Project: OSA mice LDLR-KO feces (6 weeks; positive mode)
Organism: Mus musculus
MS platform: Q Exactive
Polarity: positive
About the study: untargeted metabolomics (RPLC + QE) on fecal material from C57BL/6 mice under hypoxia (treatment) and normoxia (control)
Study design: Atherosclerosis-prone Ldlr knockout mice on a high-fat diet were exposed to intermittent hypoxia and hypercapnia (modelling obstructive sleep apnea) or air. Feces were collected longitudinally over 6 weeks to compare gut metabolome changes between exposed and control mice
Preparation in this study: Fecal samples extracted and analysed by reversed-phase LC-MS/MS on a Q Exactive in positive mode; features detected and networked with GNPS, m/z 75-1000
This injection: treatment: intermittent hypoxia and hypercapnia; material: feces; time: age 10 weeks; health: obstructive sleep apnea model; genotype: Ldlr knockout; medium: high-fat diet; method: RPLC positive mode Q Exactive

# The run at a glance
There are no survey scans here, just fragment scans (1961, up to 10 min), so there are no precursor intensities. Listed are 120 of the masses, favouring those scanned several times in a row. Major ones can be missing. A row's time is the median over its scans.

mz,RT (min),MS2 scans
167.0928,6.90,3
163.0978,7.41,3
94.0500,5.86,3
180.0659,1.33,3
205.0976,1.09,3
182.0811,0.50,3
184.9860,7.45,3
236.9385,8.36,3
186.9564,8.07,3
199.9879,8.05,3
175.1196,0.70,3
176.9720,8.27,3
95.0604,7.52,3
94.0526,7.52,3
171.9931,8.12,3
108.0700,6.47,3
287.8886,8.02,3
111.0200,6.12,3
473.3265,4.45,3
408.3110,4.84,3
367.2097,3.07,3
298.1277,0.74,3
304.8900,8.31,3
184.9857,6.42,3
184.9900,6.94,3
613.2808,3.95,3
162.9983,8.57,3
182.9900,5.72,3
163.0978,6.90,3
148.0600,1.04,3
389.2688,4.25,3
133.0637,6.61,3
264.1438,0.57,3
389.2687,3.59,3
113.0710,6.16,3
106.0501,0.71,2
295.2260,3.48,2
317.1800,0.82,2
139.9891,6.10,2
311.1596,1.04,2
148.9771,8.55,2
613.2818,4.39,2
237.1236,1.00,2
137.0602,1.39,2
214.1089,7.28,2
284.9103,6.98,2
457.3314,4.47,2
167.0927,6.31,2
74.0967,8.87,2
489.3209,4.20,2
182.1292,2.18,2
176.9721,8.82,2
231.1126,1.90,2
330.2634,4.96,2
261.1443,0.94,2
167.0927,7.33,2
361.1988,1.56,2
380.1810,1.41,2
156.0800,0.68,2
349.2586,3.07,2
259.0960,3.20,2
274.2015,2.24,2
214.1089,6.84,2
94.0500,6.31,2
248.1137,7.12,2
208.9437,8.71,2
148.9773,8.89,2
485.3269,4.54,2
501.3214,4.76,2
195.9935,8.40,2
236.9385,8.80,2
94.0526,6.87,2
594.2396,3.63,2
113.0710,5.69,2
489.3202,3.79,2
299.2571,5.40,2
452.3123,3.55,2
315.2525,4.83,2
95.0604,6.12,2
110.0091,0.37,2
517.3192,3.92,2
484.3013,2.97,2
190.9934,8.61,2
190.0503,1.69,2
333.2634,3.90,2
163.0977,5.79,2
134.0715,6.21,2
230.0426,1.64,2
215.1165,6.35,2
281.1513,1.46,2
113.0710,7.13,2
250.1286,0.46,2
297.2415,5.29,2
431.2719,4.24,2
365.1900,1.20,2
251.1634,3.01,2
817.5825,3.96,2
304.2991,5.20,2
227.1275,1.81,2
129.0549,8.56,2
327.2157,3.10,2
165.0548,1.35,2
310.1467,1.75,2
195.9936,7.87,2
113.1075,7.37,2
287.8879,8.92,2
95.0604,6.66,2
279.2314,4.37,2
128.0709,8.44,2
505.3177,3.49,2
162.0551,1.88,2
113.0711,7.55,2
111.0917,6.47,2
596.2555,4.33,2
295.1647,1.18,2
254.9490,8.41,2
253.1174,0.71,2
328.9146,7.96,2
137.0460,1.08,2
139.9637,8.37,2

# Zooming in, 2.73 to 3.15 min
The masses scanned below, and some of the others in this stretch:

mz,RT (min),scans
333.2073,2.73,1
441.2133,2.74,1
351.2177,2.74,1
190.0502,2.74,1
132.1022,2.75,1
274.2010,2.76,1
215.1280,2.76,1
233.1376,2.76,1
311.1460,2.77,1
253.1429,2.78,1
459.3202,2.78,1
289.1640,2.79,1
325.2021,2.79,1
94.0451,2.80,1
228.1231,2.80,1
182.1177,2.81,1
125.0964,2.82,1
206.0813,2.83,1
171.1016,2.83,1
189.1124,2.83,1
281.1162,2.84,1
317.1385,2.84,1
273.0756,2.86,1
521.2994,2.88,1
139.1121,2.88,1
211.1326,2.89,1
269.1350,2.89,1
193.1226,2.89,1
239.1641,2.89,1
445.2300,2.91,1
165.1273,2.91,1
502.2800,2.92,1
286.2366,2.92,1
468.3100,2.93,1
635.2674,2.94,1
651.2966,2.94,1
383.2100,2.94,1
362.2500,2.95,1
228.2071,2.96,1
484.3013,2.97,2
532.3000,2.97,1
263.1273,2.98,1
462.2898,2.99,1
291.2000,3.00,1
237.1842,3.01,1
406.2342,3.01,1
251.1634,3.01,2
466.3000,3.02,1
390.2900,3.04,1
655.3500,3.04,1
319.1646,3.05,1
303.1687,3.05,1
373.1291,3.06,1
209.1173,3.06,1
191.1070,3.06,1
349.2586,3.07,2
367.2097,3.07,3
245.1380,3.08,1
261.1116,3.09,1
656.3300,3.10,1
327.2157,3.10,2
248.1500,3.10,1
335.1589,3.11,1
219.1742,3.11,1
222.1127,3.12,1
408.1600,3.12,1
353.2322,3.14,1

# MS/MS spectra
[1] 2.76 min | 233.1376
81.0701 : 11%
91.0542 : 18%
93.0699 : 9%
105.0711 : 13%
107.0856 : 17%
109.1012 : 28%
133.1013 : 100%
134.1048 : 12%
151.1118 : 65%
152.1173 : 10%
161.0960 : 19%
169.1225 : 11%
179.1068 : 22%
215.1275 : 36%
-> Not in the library, but it fragments like Hydroxysebacic acid (O=C(O)CCCCCCC(O)CC(=O)O) offset by +14.0157 = +CH2. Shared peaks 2, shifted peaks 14. Likely C11H20O5, observed as [M+H]+. Treat the relationship as a lead only.
Assigned peaks:
- 81.0701 C6H9+
- 91.0542 C7H7+
- 93.0699 C7H9+
- 105.0711 C8H9+
- 107.0856 C8H11+
- 109.1012 C8H13+
- 133.1013 C10H13+
- 151.1118 C10H15O+
- 161.0960 C11H13O+
- 169.1225 C10H17O2+ (loss of CH2O2 + H2O)
- 179.1068 C11H15O2+ (loss of 3 H2O)
- 215.1275 C11H19O4+ (loss of H2O)

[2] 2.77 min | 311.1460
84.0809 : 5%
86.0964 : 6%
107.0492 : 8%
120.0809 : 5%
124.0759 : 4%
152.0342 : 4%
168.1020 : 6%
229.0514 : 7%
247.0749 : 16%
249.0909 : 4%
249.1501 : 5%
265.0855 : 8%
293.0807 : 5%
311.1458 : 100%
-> Fragments with one fitting formula: 120.0809 C8H10N+, 86.0964 C5H12N+, 84.0809 C5H10N+. Often a marker: 120.0809 (phenylalanine immonium), 86.0964 (leucine or isoleucine immonium), 84.0809 (lysine or pipecolate immonium); isomers are possible.

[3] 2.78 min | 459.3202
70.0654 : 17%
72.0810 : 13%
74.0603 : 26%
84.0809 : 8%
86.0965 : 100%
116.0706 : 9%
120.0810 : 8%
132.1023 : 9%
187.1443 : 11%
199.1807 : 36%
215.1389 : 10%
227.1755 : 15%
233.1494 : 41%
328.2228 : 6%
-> Likely formula C22H42N4O6 ([M+H]+, ion C22H43N4O6+). Confidence 0.96. Class: Polypeptides.
Assigned peaks:
- 70.0654 C4H8N+
- 72.0810 C4H10N+
- 74.0603 C3H8NO+
- 84.0809 C5H10N+
- 86.0965 C5H12N+
- 116.0706 C5H10NO2+
- 120.0810 C8H10N+
- 132.1023 C6H14NO2+
- 187.1443 C9H19N2O2+
- 199.1807 C11H23N2O+
- 215.1389 C10H19N2O3+
- 227.1755 C12H23N2O2+
- 233.1494 C10H21N2O4+
- 328.2228 C16H30N3O4+

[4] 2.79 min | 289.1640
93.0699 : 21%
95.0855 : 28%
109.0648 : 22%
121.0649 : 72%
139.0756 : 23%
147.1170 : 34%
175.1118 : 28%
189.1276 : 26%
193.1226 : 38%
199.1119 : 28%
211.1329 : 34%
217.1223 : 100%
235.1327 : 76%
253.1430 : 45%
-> Likely formula C14H24O6 ([M+H]+, ion C14H25O6+). Confidence 0.99.
Assigned peaks:
- 93.0699 C7H9+
- 95.0855 C7H11+
- 109.0648 C7H9O+
- 121.0649 C8H9O+
- 139.0756 C8H11O2+
- 147.1170 C11H15+
- 175.1118 C12H15O+
- 189.1276 C13H17O+
- 193.1226 C12H17O2+
- 199.1119 C14H15O+
- 211.1329 C12H19O3+ (loss of C2H6O3)
- 217.1223 C14H17O2+
- 235.1327 C14H19O3+ (loss of 3 H2O)
- 253.1430 C14H21O4+ (loss of 2 H2O)
Candidates for C14H24O6 [M+H]+, with the chance of each:
- 3,10-dihydroxy-4,9-dimethyldodec-6-enedioic acid, CC(CC=CCC(C)C(O)CC(=O)O)C(O)CC(=O)O (30%)
- something else (70%)

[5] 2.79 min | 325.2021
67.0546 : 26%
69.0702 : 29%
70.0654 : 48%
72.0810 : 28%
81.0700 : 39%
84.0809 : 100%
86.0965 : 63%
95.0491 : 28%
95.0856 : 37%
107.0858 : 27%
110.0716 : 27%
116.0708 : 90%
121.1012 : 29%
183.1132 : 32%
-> Fragments with one fitting formula: 116.0708 C5H10NO2+, 107.0858 C8H11+, 95.0856 C7H11+, 86.0965 C5H12N+, 84.0809 C5H10N+, 81.0700 C6H9+, 72.0810 C4H10N+, 70.0654 C4H8N+, 69.0702 C5H9+, 67.0546 C5H7+. Often a marker: 86.0965 (leucine or isoleucine immonium), 84.0809 (lysine or pipecolate immonium), 70.0654 (proline immonium); isomers are possible.

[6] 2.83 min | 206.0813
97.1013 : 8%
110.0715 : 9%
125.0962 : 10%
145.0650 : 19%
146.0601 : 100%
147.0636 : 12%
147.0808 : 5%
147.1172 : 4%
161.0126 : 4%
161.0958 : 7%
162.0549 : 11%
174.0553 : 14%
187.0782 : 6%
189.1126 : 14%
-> Tentative composition C11H12NO3+. This spectrum alone may not be enough to confirm it. Confidence 0.66.
Assigned peaks:
- 145.0650 C10H9O+ (loss of CH3NO2)
- 146.0601 C9H8NO+ (loss of C2H4O2)
- 147.0808 C10H11O+ (loss of CHNO2)
- 162.0549 C9H8NO2+ (loss of C2H4O)
- 174.0553 C10H8NO2+ (loss of CH4O)
Candidates for C11H11NO3 [M+H]+, with the chance of each:
- Methyl oxindole-3-acetate, COC(=O)CC1C(=O)Nc2ccccc21 (25%)
- something else (75%)

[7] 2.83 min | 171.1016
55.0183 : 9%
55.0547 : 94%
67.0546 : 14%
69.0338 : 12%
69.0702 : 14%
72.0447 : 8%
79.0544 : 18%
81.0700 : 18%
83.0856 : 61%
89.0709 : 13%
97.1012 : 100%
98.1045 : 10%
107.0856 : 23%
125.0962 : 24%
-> Composition C9H15O3+; not identified further. Confidence 1.00. Class: Lactones.
Assigned peaks:
- 55.0183 C3H3O+
- 55.0547 C4H7+
- 67.0546 C5H7+
- 69.0338 C4H5O+
- 69.0702 C5H9+
- 79.0544 C6H7+ (loss of C3H8O3)
- 81.0700 C6H9+ (loss of C3H6O3)
- 83.0856 C6H11+ (loss of C3H4O3)
- 97.1012 C7H13+ (loss of C2H2O3)
- 107.0856 C8H11+ (loss of CH2O2 + H2O)
- 125.0962 C8H13O+ (loss of CH2O2)

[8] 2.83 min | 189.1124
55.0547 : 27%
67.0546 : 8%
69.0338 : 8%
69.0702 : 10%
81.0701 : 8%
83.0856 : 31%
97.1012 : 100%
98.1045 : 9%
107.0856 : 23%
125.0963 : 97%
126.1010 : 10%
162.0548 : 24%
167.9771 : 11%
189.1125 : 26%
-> Level 2: Azelaic acid | C9H16O4 | [M+H]+ | O=C(O)CCCCCCCC(=O)O Shorthand FA 9:1;O2. A positional isomer or stereoisomer could give the same spectrum. (Lipids and lipid-like molecules > Fatty Acyls).
Assigned peaks:
- 55.0547 C4H7+
- 67.0546 C5H7+
- 69.0338 C4H5O+
- 69.0702 C5H9+
- 81.0701 C6H9+
- 83.0856 C6H11+
- 97.1012 C7H13+ (loss of C2H4O4)
- 107.0856 C8H11+
- 125.0963 C8H13O+ (loss of CH2O2 + H2O)
- 189.1125 C9H17O4+ (precursor)

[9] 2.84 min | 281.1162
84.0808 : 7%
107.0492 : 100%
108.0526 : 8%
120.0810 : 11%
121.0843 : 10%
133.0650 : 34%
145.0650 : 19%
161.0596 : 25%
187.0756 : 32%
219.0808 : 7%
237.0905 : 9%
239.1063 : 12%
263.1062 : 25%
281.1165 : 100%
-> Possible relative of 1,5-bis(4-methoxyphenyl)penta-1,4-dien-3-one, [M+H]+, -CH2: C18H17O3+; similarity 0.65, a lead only. Precursor loses H2O to 263.1062, C2H2O to 239.1063. Fragments with one fitting formula: 120.0810 C8H10N+, 84.0808 C5H10N+.

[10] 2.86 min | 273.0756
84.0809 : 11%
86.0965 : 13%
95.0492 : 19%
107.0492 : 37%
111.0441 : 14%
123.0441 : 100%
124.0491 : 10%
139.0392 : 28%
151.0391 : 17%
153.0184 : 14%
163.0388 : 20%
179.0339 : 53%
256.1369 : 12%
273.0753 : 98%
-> Fragments with one fitting formula: 86.0965 C5H12N+, 84.0809 C5H10N+.

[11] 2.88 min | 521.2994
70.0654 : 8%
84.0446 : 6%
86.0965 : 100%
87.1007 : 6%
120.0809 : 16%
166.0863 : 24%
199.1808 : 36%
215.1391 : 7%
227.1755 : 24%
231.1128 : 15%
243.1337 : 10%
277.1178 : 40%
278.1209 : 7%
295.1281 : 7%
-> Likely formula C26H40N4O7 ([M+H]+, ion C26H41N4O7+). Confidence 1.00.
Assigned peaks:
- 70.0654 C4H8N+
- 84.0446 C4H6NO+
- 86.0965 C5H12N+
- 120.0809 C8H10N+
- 166.0863 C9H12NO2+
- 199.1808 C11H23N2O+
- 215.1391 C10H19N2O3+
- 227.1755 C12H23N2O2+
- 231.1128 C13H15N2O2+
- 243.1337 C11H19N2O4+
- 277.1178 C14H17N2O4+
- 295.1281 C14H19N2O5+
Candidates for C26H40N4O7 [M+H]+, with the chance of each:
- CCC(C)C(N)C(=O)NC(C(=O)NC(CCC(=O)O)C(=O)NC(Cc1ccccc1)C(=O)O)C(C)CC (in silico) (11%)
- CCC(C)C(N)C(=O)NC(CC(C)C)C(=O)NC(CCC(=O)O)C(=O)NC(Cc1ccccc1)C(=O)O (in silico) (4%)
- CCC(C)C(NC(=O)C(N)CC(C)C)C(=O)NC(CCC(=O)O)C(=O)NC(Cc1ccccc1)C(=O)O (in silico) (4%)
- something else (81%)

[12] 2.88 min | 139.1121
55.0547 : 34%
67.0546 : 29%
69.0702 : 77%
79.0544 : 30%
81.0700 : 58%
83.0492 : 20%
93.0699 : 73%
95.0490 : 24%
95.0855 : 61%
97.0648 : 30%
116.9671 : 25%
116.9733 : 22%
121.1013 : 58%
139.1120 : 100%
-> Composition C9H15O+; not identified further. Confidence 1.00.
Assigned peaks:
- 55.0547 C4H7+ (loss of C5H8O)
- 67.0546 C5H7+ (loss of C4H8O)
- 69.0702 C5H9+ (loss of C4H6O)
- 79.0544 C6H7+ (loss of C3H8O)
- 81.0700 C6H9+ (loss of C3H6O)
- 83.0492 C5H7O+ (loss of C4H8)
- 93.0699 C7H9+ (loss of C2H6O)
- 95.0490 C6H7O+ (loss of C3H8)
- 95.0855 C7H11+ (loss of C2H4O)
- 97.0648 C6H9O+ (loss of C3H6)
- 139.1120 C9H15O+ (precursor)

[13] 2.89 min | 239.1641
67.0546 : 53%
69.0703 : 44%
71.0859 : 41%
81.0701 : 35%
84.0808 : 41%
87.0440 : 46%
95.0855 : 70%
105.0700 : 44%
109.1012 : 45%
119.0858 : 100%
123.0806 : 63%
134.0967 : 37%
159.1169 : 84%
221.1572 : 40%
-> Fragments with one fitting formula: 119.0858 C9H11+, 109.1012 C8H13+, 105.0700 C8H9+, 95.0855 C7H11+, 87.0440 C4H7O2+, 81.0701 C6H9+, 71.0859 C5H11+, 69.0703 C5H9+, 67.0546 C5H7+.

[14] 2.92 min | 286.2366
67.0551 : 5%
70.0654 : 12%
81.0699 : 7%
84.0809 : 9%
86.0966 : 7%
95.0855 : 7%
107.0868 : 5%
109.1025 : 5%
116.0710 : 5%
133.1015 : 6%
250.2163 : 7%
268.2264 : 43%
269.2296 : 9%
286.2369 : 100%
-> Likely formula C16H31NO3 ([M+H]+, ion C16H32NO3+). Confidence 0.82.
Assigned peaks:
- 67.0551 C5H7+
- 70.0654 C4H8N+
- 81.0699 C6H9+
- 84.0809 C5H10N+
- 86.0966 C5H12N+
- 95.0855 C7H11+
- 107.0868 C8H11+
- 109.1025 C8H13+
- 116.0710 C5H10NO2+
- 133.1015 C10H13+
- 250.2163 C16H28NO+ (loss of 2 H2O)
- 268.2264 C16H30NO2+ (loss of H2O)
- 286.2369 C16H32NO3+ (precursor)
Candidates for C16H31NO3 [M+H]+, with the chance of each:
- CC1NC(CCCCCCCCCC(=O)O)CCC1O (in silico) (13%)
- something else (87%)

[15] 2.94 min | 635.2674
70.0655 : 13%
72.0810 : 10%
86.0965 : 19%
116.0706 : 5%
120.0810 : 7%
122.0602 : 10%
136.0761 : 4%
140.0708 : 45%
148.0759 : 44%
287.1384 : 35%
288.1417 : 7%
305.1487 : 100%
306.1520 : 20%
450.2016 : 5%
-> Fragments with one fitting formula: 120.0810 C8H10N+, 86.0965 C5H12N+, 72.0810 C4H10N+, 70.0655 C4H8N+. Often a marker: 86.0965 (leucine or isoleucine immonium); isomers are possible.

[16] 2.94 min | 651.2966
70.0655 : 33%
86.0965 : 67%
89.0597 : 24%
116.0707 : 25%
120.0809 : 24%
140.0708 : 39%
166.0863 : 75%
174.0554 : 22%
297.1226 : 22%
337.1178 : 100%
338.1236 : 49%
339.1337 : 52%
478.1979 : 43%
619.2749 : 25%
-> Likely formula C34H42N4O9 ([M+H]+, ion C34H43N4O9+). A better scan would help confirm this. Confidence 0.77.
Assigned peaks:
- 70.0655 C4H8N+
- 86.0965 C5H12N+
- 116.0707 C5H10NO2+
- 120.0809 C8H10N+
- 140.0708 C7H10NO2+
- 166.0863 C9H12NO2+
- 174.0554 C10H8NO2+
- 297.1226 C17H17N2O3+
- 337.1178 C19H17N2O4+
- 339.1337 C19H19N2O4+
- 619.2749 C33H39N4O8+ (loss of CH4O)

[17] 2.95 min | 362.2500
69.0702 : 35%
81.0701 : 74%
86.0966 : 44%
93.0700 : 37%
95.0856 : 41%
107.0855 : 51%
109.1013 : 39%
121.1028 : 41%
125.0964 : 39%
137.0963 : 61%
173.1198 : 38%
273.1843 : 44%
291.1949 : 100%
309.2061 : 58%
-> Composition C18H36NO6+; not identified further. Confidence 1.00.
Assigned peaks:
- 69.0702 C5H9+
- 81.0701 C6H9+
- 93.0700 C7H9+
- 95.0856 C7H11+
- 107.0855 C8H11+
- 109.1013 C8H13+
- 125.0964 C8H13O+
- 137.0963 C9H13O+
- 173.1198 C12H15N+•
- 273.1843 C18H25O2+
- 291.1949 C18H27O3+
- 309.2061 C18H29O4+ (loss of 2 H2O + NH3)

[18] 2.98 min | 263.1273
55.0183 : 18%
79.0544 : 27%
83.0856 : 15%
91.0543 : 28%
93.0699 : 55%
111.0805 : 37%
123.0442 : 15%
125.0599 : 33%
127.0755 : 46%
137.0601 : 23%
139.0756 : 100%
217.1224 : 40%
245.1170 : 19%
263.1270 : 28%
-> Composition C15H19O4+; not identified further. Confidence 1.00.
Assigned peaks:
- 55.0183 C3H3O+
- 79.0544 C6H7+
- 83.0856 C6H11+
- 91.0543 C7H7+
- 93.0699 C7H9+
- 111.0805 C7H11O+
- 123.0442 C7H7O2+
- 125.0599 C7H9O2+
- 127.0755 C7H11O2+
- 137.0601 C8H9O2+
- 139.0756 C8H11O2+
- 217.1224 C14H17O2+ (loss of CH2O2)
- 245.1170 C15H17O3+ (loss of H2O)
- 263.1270 C15H19O4+ (precursor)

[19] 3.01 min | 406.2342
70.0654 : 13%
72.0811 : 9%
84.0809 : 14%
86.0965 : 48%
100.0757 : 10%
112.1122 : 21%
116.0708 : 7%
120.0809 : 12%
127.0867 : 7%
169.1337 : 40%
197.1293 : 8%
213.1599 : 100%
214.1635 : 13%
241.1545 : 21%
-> Likely formula C21H31N3O5 ([M+H]+, ion C21H32N3O5+). Confidence 0.93.
Assigned peaks:
- 70.0654 C4H8N+
- 72.0811 C4H10N+
- 84.0809 C5H10N+
- 86.0965 C5H12N+
- 100.0757 C5H10NO+
- 112.1122 C7H14N+
- 116.0708 C5H10NO2+
- 120.0809 C8H10N+
- 127.0867 C6H11N2O+
- 169.1337 C9H17N2O+
- 197.1293 C10H17N2O2+
- 213.1599 C11H21N2O2+
- 241.1545 C12H21N2O3+

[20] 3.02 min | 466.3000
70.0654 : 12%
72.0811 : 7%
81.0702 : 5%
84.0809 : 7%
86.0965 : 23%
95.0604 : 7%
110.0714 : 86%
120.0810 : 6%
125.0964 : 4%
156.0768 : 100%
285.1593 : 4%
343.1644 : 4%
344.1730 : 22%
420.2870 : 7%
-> Fragments with one fitting formula: 120.0810 C8H10N+, 95.0604 C5H7N2+, 86.0965 C5H12N+, 84.0809 C5H10N+, 72.0811 C4H10N+, 70.0654 C4H8N+. Often a marker: 86.0965 (leucine or isoleucine immonium); isomers are possible.

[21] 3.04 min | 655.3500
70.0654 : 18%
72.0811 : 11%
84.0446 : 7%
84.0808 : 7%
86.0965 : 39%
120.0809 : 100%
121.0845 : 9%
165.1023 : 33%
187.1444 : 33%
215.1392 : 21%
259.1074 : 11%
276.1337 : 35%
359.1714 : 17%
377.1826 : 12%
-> Likely formula C33H46N6O8 ([M+H]+, ion C33H47N6O8+). Confidence 0.94. Class: Carboxylic acids and derivatives.
Assigned peaks:
- 70.0654 C4H8N+
- 72.0811 C4H10N+
- 84.0446 C4H6NO+
- 84.0808 C5H10N+
- 86.0965 C5H12N+
- 120.0809 C8H10N+
- 165.1023 C9H13N2O+
- 187.1444 C9H19N2O2+
- 215.1392 C10H19N2O3+
- 259.1074 C14H15N2O3+
- 276.1337 C14H18N3O3+
- 377.1826 C18H25N4O5+

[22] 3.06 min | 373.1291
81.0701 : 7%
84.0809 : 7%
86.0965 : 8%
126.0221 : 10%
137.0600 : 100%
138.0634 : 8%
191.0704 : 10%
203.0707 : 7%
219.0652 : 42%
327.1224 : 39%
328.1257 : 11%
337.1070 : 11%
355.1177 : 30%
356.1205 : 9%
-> Likely formula C20H20O7 ([M+H]+, ion C20H21O7+). Confidence 0.81.
Assigned peaks:
- 81.0701 C6H9+
- 137.0600 C8H9O2+
- 191.0704 C11H11O3+
- 203.0707 C12H11O3+
- 219.0652 C12H11O4+
- 327.1224 C19H19O5+ (loss of CH2O2)
- 337.1070 C20H17O5+ (loss of 2 H2O)
- 355.1177 C20H19O6+ (loss of H2O)

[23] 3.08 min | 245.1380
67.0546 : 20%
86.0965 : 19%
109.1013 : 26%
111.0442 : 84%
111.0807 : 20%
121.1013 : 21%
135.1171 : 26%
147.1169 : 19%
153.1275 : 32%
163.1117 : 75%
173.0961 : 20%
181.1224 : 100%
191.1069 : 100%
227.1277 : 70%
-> Ion C12H21O5+; neutral C12H20O5, RDBE 3; structure open.
Assigned peaks:
- 67.0546 C5H7+
- 109.1013 C8H13+
- 111.0442 C6H7O2+
- 111.0807 C7H11O+
- 135.1171 C10H15+
- 147.1169 C11H15+
- 153.1275 C10H17O+ (loss of C2H4O4)
- 163.1117 C11H15O+
- 173.0961 C12H13O+
- 181.1224 C11H17O2+ (loss of CH2O2 + H2O)
- 191.1069 C12H15O2+ (loss of 3 H2O)
- 227.1277 C12H19O4+ (loss of H2O)

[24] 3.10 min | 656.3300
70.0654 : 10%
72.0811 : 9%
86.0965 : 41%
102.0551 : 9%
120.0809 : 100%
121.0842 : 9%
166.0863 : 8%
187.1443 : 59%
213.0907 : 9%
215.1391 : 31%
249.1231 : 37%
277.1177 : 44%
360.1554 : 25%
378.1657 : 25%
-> Likely formula C33H45N5O9 ([M+H]+, ion C33H46N5O9+). Confidence 1.00. Class: Carboxylic acids and derivatives.
Assigned peaks:
- 70.0654 C4H8N+
- 72.0811 C4H10N+
- 86.0965 C5H12N+
- 102.0551 C4H8NO2+
- 120.0809 C8H10N+
- 166.0863 C9H12NO2+
- 187.1443 C9H19N2O2+
- 213.0907 C14H13O2+
- 215.1391 C10H19N2O3+
- 249.1231 C13H17N2O3+
- 277.1177 C14H17N2O4+
- 360.1554 C18H22N3O5+
- 378.1657 C18H24N3O6+
Candidates for C33H45N5O9 [M+H]+, with the chance of each:
- CCC(C)C(NC(=O)C(NC(=O)C(CCC(=O)O)NC(=O)C(N)Cc1ccccc1)C(C)O)C(=O)NC(Cc1ccccc1)C(=O)O (in silico) (7%)
- CC(C)CC(NC(=O)C(NC(=O)C(CCC(=O)O)NC(=O)C(N)Cc1ccccc1)C(C)O)C(=O)NC(Cc1ccccc1)C(=O)O (in silico) (6%)
- something else (87%)

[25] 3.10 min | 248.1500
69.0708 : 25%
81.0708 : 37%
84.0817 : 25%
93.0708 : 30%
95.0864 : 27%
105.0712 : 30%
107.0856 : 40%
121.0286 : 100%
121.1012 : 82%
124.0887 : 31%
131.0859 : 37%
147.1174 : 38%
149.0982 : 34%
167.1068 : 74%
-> Composition C11H22NO5+; not identified further. Confidence 0.99.
Assigned peaks:
- 69.0708 C5H9+
- 81.0708 C6H9+
- 93.0708 C7H9+
- 95.0864 C7H11+
- 105.0712 C8H9+
- 107.0856 C8H11+
- 121.0286 C7H5O2+
- 131.0859 C10H11+
- 167.1068 C10H15O2+

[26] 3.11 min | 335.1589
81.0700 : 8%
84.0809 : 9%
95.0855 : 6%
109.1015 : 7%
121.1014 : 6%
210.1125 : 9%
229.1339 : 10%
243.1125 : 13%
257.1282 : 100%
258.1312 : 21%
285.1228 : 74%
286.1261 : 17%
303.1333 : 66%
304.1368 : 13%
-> Likely formula C17H22N2O5 ([M+H]+, ion C17H23N2O5+). Confidence 0.95.
Assigned peaks:
- 81.0700 C6H9+
- 84.0809 C5H10N+
- 95.0855 C7H11+
- 109.1015 C8H13+
- 210.1125 C11H16NO3+
- 229.1339 C14H17N2O+
- 243.1125 C14H15N2O2+ (loss of C3H8O3)
- 257.1282 C15H17N2O2+ (loss of C2H6O3)
- 285.1228 C16H17N2O3+
- 303.1333 C16H19N2O4+ (loss of CH4O)

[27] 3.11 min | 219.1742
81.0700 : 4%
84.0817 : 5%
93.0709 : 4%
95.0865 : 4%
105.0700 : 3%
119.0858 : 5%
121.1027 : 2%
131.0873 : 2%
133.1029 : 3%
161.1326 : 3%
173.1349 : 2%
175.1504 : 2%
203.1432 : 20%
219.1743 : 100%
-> Formula only (level 4): ion C15H23O+; adduct uncertain.
Assigned peaks:
- 81.0700 C6H9+
- 93.0709 C7H9+
- 95.0865 C7H11+
- 105.0700 C8H9+
- 119.0858 C9H11+
- 161.1326 C12H17+ (loss of C3H6O)
- 203.1432 C14H19O+ (loss of CH4)
- 219.1743 C15H23O+ (precursor)

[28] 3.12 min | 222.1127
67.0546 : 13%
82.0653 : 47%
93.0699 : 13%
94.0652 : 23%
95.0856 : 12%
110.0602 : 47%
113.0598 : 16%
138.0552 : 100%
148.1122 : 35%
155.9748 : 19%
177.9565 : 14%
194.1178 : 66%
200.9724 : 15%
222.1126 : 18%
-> Composition C12H16NO3+; not identified further. Confidence 0.99.
Assigned peaks:
- 67.0546 C5H7+
- 82.0653 C5H8N+
- 93.0699 C7H9+
- 94.0652 C6H8N+
- 95.0856 C7H11+
- 110.0602 C6H8NO+
- 113.0598 C6H9O2+
- 138.0552 C7H8NO2+ (loss of C5H8O)
- 148.1122 C10H14N+ (loss of C2H2O3)
- 194.1178 C11H16NO2+ (loss of CO)
- 222.1126 C12H16NO3+ (precursor)

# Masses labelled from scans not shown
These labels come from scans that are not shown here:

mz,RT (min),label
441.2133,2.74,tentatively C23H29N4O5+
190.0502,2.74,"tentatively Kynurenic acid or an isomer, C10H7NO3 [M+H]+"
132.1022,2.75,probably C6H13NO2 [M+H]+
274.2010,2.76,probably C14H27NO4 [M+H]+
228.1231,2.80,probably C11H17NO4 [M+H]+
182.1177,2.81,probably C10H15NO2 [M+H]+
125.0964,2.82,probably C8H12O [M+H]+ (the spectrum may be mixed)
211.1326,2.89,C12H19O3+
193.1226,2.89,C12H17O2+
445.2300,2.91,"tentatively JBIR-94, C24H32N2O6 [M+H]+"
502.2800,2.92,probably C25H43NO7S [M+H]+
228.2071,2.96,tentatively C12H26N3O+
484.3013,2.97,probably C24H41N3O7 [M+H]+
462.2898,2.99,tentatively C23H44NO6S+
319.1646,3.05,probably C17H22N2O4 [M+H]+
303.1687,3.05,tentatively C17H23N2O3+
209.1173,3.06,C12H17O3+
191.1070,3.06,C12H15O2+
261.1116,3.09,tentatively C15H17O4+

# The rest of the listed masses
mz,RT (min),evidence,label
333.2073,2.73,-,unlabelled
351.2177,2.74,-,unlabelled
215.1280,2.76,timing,probably [M+H-H2O]+ of the molecule that gives 233.1376 (C11H20O5)
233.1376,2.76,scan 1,probably C11H20O5 [M+H]+
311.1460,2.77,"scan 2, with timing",probably [M+Na]+ of the molecule that gives 289.1640 (C14H24O6)
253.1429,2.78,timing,probably [M+H-2H2O]+ of the molecule that gives 289.1640 (C14H24O6)
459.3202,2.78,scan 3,probably C22H42N4O6 [M+H]+
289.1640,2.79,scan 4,probably C14H24O6 [M+H]+
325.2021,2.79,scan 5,unlabelled
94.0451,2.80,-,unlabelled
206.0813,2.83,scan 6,tentatively C11H12NO3+
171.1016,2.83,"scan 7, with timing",probably [M+H-H2O]+ of the molecule that gives 189.1124 (putatively Azelaic acid)
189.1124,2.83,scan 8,"putatively Azelaic acid, C9H16O4 [M+H]+"
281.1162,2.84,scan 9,unlabelled
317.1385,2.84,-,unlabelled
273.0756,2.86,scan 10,unlabelled
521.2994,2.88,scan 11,probably C26H40N4O7 [M+H]+
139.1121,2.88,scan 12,C9H15O+
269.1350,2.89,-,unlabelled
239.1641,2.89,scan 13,unlabelled
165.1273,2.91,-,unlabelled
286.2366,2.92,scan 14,probably C16H31NO3 [M+H]+
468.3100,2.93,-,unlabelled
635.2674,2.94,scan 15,unlabelled
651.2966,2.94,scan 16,probably C34H42N4O9 [M+H]+
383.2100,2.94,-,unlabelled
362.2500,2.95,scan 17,C18H36NO6+
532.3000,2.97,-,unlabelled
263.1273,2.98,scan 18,C15H19O4+
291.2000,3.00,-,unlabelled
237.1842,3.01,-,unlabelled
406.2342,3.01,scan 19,probably C21H31N3O5 [M+H]+
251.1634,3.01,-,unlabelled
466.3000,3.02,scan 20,unlabelled
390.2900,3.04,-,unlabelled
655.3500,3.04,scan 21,probably C33H46N6O8 [M+H]+
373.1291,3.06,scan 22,probably C20H20O7 [M+H]+
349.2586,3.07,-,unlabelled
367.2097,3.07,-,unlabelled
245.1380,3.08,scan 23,C12H21O5+
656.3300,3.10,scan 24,probably C33H45N5O9 [M+H]+
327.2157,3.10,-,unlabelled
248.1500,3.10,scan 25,C11H22NO5+
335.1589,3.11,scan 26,probably C17H22N2O5 [M+H]+
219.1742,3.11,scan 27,C15H23O+
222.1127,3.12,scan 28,C12H16NO3+
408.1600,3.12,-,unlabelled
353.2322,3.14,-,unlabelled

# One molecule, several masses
- At 2.76 min, 2 masses probably come from one molecule, C11H20O5: 233.1376 [M+H]+ and 215.1280 [M+H-H2O]+.
- At 2.79 min, 3 masses probably come from one molecule, C14H24O6: 289.1640 [M+H]+, 311.1460 [M+Na]+ and 253.1429 [M+H-2H2O]+.
- At 2.83 min, 2 masses probably come from one molecule, putatively Azelaic acid (C9H16O4): 189.1124 [M+H]+ and 171.1016 [M+H-H2O]+.